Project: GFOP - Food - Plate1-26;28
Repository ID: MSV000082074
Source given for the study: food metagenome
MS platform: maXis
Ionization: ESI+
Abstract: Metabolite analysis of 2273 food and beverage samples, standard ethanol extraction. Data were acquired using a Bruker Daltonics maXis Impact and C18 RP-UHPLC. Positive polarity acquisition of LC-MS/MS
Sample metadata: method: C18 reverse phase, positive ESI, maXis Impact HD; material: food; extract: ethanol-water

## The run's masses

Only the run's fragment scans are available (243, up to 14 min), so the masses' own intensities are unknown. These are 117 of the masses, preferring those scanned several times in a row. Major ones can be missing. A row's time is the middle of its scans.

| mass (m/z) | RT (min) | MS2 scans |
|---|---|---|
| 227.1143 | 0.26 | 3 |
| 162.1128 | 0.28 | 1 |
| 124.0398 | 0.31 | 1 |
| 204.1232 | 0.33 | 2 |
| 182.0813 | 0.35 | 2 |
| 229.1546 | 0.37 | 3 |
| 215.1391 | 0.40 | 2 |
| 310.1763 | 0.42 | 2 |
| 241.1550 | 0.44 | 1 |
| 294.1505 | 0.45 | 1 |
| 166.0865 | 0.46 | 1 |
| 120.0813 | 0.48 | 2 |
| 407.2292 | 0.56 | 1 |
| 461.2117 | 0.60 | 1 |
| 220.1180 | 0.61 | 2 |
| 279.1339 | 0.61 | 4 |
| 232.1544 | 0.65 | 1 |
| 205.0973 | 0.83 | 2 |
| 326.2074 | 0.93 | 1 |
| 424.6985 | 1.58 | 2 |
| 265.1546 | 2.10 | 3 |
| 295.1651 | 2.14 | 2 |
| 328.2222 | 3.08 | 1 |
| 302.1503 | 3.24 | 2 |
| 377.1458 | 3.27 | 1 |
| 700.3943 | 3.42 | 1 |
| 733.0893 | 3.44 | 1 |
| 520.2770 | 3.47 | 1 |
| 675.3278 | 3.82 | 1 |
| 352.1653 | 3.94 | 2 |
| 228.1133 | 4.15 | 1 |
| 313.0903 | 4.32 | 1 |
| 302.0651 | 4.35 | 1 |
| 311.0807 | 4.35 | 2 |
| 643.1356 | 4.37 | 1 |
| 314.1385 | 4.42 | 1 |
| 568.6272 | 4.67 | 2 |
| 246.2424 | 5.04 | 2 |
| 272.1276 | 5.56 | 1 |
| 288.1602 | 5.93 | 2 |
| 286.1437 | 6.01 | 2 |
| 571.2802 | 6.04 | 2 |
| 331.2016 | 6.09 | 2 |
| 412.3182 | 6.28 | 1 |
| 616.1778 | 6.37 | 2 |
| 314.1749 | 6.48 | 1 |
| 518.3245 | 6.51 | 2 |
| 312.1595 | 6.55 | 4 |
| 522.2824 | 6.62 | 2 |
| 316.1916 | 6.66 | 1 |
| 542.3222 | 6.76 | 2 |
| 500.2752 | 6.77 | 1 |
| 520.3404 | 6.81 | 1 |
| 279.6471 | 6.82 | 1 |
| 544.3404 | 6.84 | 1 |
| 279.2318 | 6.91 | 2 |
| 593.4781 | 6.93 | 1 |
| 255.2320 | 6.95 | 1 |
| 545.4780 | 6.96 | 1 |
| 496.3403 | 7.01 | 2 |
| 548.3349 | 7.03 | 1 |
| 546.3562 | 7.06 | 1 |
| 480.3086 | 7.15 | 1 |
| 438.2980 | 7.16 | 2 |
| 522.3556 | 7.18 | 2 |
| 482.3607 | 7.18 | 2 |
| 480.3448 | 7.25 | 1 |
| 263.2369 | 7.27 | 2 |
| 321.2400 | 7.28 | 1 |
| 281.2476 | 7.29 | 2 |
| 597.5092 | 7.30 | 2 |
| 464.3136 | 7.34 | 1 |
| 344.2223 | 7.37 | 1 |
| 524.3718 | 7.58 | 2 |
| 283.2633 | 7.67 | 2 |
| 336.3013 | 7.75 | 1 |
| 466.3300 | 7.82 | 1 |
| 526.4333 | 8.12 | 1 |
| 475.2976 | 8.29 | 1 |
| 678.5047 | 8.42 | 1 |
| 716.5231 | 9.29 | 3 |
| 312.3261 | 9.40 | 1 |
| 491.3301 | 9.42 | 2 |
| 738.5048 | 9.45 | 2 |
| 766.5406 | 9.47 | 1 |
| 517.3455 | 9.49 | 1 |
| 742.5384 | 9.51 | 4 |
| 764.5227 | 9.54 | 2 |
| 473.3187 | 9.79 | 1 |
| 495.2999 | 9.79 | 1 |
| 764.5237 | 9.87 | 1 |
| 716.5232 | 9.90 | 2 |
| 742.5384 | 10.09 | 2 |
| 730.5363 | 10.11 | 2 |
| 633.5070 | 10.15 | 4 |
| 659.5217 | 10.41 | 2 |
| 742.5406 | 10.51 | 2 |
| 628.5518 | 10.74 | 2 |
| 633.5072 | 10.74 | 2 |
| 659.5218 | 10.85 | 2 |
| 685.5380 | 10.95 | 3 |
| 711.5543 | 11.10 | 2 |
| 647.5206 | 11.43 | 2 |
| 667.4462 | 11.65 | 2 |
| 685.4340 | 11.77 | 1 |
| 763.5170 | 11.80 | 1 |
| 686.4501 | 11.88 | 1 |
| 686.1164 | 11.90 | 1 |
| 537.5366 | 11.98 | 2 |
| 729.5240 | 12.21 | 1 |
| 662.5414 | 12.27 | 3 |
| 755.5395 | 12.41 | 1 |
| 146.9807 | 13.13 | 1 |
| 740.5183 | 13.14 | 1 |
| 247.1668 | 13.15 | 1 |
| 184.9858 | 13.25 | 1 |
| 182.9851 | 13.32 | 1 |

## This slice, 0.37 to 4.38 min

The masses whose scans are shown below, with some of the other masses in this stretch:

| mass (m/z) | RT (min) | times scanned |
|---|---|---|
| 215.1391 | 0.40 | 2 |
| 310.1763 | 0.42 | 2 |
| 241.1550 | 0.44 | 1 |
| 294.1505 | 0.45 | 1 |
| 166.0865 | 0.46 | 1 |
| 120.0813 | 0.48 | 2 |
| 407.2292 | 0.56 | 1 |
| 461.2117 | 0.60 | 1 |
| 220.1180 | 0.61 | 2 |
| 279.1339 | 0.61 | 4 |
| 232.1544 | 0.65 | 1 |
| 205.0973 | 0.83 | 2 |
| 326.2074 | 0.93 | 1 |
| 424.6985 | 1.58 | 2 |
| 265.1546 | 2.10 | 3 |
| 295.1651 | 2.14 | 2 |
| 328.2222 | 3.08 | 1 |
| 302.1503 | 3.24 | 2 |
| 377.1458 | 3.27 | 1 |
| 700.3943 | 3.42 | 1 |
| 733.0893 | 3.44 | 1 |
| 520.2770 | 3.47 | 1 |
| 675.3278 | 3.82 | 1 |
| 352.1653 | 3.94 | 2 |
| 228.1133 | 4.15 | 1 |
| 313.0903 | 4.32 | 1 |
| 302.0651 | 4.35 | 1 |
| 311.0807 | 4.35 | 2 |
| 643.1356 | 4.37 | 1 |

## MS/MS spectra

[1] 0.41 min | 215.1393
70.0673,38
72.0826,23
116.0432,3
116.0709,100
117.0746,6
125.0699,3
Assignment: Ion C10H19N2O3+, likely [M+H]+ of C10H18N2O3; structure open. Estimated probability 0.93. Class: Carboxylic acids and derivatives. A better scan would help confirm this.
Annotated peaks: 116.0709 = C5H10NO2+

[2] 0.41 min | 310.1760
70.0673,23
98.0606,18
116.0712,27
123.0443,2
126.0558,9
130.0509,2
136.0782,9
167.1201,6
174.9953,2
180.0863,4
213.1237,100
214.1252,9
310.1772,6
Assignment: [M+H]+ of C15H23N3O4; probably Pro-Pro-Pro, O=C(O)C1CCCN1C(=O)C1CCCN1C(=O)C1CCCN1 or a near isomer. Estimated probability 0.76. Class: Polypeptides.
Annotated peaks: 310.1772 = C15H24N3O4+ (precursor); 213.1237 = C10H17N2O3+; 126.0558 = C6H8NO2+; 116.0712 = C5H10NO2+; 98.0606 = C5H8NO+

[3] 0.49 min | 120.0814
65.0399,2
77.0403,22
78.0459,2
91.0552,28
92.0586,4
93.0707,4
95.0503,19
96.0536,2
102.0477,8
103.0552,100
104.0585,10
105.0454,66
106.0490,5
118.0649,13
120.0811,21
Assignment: Ion formula probably C8H10N+. A better scan would help confirm this. Estimated probability 0.90.
Annotated peaks: 120.0811 = C8H10N+ (precursor); 103.0552 = C8H7+; 93.0707 = C7H9+; 91.0552 = C7H7+

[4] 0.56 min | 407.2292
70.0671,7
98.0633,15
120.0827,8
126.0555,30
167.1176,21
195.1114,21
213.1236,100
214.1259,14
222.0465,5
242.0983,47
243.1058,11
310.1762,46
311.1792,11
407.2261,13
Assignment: Ion C20H31N4O5+, likely [M+H]+ of C20H30N4O5; structure open. Estimated probability 0.97.
Possible structures for C20H30N4O5 [M+H]+ (probability): O=C(O)C1CCCN1C(=O)C1CCCN1C(=O)C1CCCN1C(=O)C1CCCN1 (in silico) 0.22; O=C(OC(=O)C1CCCN1C(=O)C1CCCN1)C1CCCN1C(=O)C1CCCN1 0.04; none of these 0.74
Annotated peaks: 407.2261 = C20H31N4O5+ (precursor); 310.1762 = C15H24N3O4+; 243.1058 = C18H13N+•; 213.1236 = C10H17N2O3+; 126.0555 = C6H8NO2+

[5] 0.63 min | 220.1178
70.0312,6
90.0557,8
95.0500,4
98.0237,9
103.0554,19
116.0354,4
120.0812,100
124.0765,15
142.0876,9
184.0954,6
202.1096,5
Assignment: [M+H]+ of C9H17NO5, probably pantothenic acid, CC(C)(CO)C(O)C(=O)NCCC(=O)O. Estimated probability 0.89.
Possible structures for C9H17NO5 [M+H]+ (probability): pantothenic acid, CC(C)(CO)C(O)C(=O)NCCC(=O)O 0.89; none of these 0.11
Annotated peaks: 142.0876 = C7H12NO2+; 124.0765 = C7H10NO+; 120.0812 = C8H10N+; 103.0554 = C8H7+; 98.0237 = C4H4NO2+; 95.0500 = C6H7O+; 90.0557 = C3H8NO2+

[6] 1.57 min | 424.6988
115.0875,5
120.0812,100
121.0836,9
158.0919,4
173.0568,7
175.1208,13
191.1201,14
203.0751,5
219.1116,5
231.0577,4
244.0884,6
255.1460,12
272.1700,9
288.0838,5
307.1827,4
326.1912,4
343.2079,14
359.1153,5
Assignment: Fragments with one fitting formula: 120.0812 C8H10N+, 115.0875 C5H11N2O+. Often a marker: 120.0812 (phenylalanine immonium); isomers are possible.

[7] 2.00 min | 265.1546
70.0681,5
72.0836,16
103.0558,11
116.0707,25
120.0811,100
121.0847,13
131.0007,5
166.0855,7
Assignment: Tentatively Valylphenylalanine, CC(C)C(N)C(=O)NC(Cc1ccccc1)C(=O)O or a related isomer (C14H20N2O3, [M+H]+). Estimated probability 0.52. Class: Carboxylic acids and derivatives. A better scan would help confirm this.
Possible structures for C14H20N2O3 [M+H]+ (probability): Valylphenylalanine, CC(C)C(N)C(=O)NC(Cc1ccccc1)C(=O)O 0.11; none of these 0.89
Annotated peaks: 120.0811 = C8H10N+; 116.0707 = C5H10NO2+

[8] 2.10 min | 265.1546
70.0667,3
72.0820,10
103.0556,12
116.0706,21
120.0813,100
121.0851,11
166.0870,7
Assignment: Tentatively Phenamide, CC(C)(N)CC(=O)NC(Cc1ccccc1)C(=O)O or a related isomer (C14H20N2O3, [M+H]+). Estimated probability 0.51. Class: Carboxylic acids and derivatives. A better scan would help confirm this.
Annotated peaks: 166.0870 = C9H12NO2+; 120.0813 = C8H10N+; 116.0706 = C5H10NO2+; 103.0556 = C8H7+; 72.0820 = C4H10N+

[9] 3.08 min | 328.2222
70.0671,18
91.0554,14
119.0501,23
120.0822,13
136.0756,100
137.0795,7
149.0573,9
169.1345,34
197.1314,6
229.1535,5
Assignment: Ion C16H30N3O4+, likely [M+H]+ of C16H29N3O4; structure open. Estimated probability 0.91.
Possible structures for C16H29N3O4 [M+H]+ (probability): Pro-Val-Ile, CCC(C)C(NC(=O)C(NC(=O)C1CCCN1)C(C)C)C(=O)O 0.08; Diprotin B, CC(C)CC(NC(=O)C1CCCN1C(=O)C(N)C(C)C)C(=O)O 0.05; none of these 0.87
Annotated peaks: 169.1345 = C9H17N2O+; 149.0573 = C4H9N2O4+; 136.0756 = C8H10NO+; 120.0822 = C8H10N+; 119.0501 = C8H7O+; 91.0554 = C7H7+

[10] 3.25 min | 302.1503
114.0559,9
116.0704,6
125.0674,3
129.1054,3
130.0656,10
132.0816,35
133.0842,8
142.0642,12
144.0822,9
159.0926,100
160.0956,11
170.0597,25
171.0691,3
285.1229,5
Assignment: [M+H]+ of C16H19N3O3; probably trp-pro, NC(Cc1c[nH]c2ccccc12)C(=O)N1CCCC1C(=O)O or a near isomer. Estimated probability 0.85. Class: Carboxylic acids and derivatives.
Annotated peaks: 159.0926 = C10H11N2+; 144.0822 = C10H10N+; 132.0816 = C9H10N+; 130.0656 = C9H8N+; 116.0704 = C5H10NO2+; 114.0559 = C5H8NO2+

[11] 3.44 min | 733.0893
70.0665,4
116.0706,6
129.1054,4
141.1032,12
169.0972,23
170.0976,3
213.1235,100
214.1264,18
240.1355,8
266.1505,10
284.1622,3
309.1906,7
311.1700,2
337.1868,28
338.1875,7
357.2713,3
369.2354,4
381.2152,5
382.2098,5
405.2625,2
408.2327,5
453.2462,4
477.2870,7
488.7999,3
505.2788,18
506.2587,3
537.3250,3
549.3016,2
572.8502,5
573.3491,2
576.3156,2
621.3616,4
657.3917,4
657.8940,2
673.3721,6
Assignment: Fragments with one fitting formula: 141.1032 C7H13N2O+, 116.0706 C5H10NO2+.

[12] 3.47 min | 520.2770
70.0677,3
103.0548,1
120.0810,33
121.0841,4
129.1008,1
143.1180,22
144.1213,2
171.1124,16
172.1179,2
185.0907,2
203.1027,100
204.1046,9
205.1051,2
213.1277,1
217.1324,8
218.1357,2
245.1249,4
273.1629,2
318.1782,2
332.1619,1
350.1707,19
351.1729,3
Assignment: Ion C25H38N5O7+, likely [M+H]+ of C25H37N5O7; structure open. Estimated probability 1.00. Class: Polypeptides.
Annotated peaks: 203.1027 = C8H15N2O4+; 143.1180 = C7H15N2O+; 120.0810 = C8H10N+

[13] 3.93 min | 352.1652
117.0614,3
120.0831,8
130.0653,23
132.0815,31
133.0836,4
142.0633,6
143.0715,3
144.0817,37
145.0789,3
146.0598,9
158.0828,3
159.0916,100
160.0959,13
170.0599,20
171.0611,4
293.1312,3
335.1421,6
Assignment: C20H21N3O3, seen as [M+H]+. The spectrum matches Trp-Phe, C(N)(Cc1c[nH]c2ccccc12)C(=O)NC(Cc1ccccc1)C(=O)O (MSI level 2). Class: Organic acids and derivatives / Carboxylic acids and derivatives.
Annotated peaks: 335.1421 = C20H19N2O3+; 170.0599 = C11H8NO+; 159.0916 = C10H11N2+ tryptophan immonium; 146.0598 = C9H8NO+; 144.0817 = C10H10N+; 132.0815 = C9H10N+ (piece *Cc1c[nH]c2ccccc12); 130.0653 = C9H8N+ indolylmethyl (quinolinium)

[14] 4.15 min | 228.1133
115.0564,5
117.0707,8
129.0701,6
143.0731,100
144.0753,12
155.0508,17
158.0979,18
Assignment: Ion C13H14N3O+, likely [M+H]+ of C13H13N3O; structure open. Estimated probability 0.99. Class: Carboxylic acids and derivatives.
Possible structures for C13H13N3O [M+H]+ (probability): CN1C(=CC=Cc2ccccc2)C(=O)N=C1N (in silico) 0.11; none of these 0.89
Annotated peaks: 158.0979 = C11H12N+; 155.0508 = C11H7O+; 143.0731 = C10H9N+•; 129.0701 = C10H9+; 117.0707 = C9H9+

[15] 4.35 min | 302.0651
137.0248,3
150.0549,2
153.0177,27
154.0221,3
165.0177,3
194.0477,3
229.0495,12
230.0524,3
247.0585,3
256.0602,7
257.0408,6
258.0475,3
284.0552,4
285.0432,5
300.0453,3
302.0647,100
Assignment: Precursor loses H2O to 284.0552, CH2O2 to 256.0602.

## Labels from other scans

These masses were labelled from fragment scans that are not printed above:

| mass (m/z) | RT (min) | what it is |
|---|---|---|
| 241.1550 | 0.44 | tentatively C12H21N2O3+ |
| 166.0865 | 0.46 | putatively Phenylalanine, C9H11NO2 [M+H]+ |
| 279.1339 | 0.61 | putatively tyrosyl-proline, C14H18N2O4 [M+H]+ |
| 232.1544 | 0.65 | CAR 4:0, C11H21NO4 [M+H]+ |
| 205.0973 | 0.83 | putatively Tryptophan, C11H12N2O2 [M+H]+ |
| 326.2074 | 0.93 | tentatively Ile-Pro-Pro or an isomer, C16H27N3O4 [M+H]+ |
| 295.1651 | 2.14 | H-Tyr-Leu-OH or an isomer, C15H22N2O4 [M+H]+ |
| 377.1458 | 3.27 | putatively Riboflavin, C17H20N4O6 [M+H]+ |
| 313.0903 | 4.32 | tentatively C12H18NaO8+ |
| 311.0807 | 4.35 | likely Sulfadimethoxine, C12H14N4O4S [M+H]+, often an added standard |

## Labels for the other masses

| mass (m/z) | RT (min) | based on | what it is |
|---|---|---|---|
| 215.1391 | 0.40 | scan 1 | probably C10H18N2O3 [M+H]+ |
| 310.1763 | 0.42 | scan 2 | likely Pro-Pro-Pro or an isomer, C15H23N3O4 [M+H]+ |
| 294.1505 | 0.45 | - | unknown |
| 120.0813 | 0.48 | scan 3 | tentatively C8H10N+ |
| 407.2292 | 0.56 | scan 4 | probably C20H30N4O5 [M+H]+ |
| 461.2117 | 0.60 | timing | probably [2M+Na]+ of the molecule that gives 220.1180 (likely pantothenic acid) |
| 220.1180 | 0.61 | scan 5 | likely pantothenic acid, C9H17NO5 [M+H]+ |
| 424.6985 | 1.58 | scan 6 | unknown |
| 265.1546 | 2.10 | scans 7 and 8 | tentatively Valylphenylalanine or an isomer, C14H20N2O3 [M+H]+ |
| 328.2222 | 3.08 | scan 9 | probably C16H29N3O4 [M+H]+ |
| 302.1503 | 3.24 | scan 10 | likely trp-pro or an isomer, C16H19N3O3 [M+H]+ |
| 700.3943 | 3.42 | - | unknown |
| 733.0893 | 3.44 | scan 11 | unknown |
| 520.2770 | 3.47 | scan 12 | probably C25H37N5O7 [M+H]+ |
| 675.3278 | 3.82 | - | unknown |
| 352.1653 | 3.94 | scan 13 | putatively Trp-Phe, C20H21N3O3 [M+H]+ |
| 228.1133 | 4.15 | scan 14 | probably C13H13N3O [M+H]+ |
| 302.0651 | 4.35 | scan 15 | unknown |
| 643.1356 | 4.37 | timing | probably [2M+Na]+ of the molecule that gives 311.0807 (likely Sulfadimethoxine), often an added standard |

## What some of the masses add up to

- At 0.61 min, 2 masses probably come from one molecule, likely pantothenic acid (C9H17NO5): 220.1180 [M+H]+ and 461.2117 [2M+Na]+.
- At 4.35 min, 2 masses probably come from one molecule, likely Sulfadimethoxine (C12H14N4O4S), often an added standard: 311.0807 [M+H]+ and 643.1356 [2M+Na]+.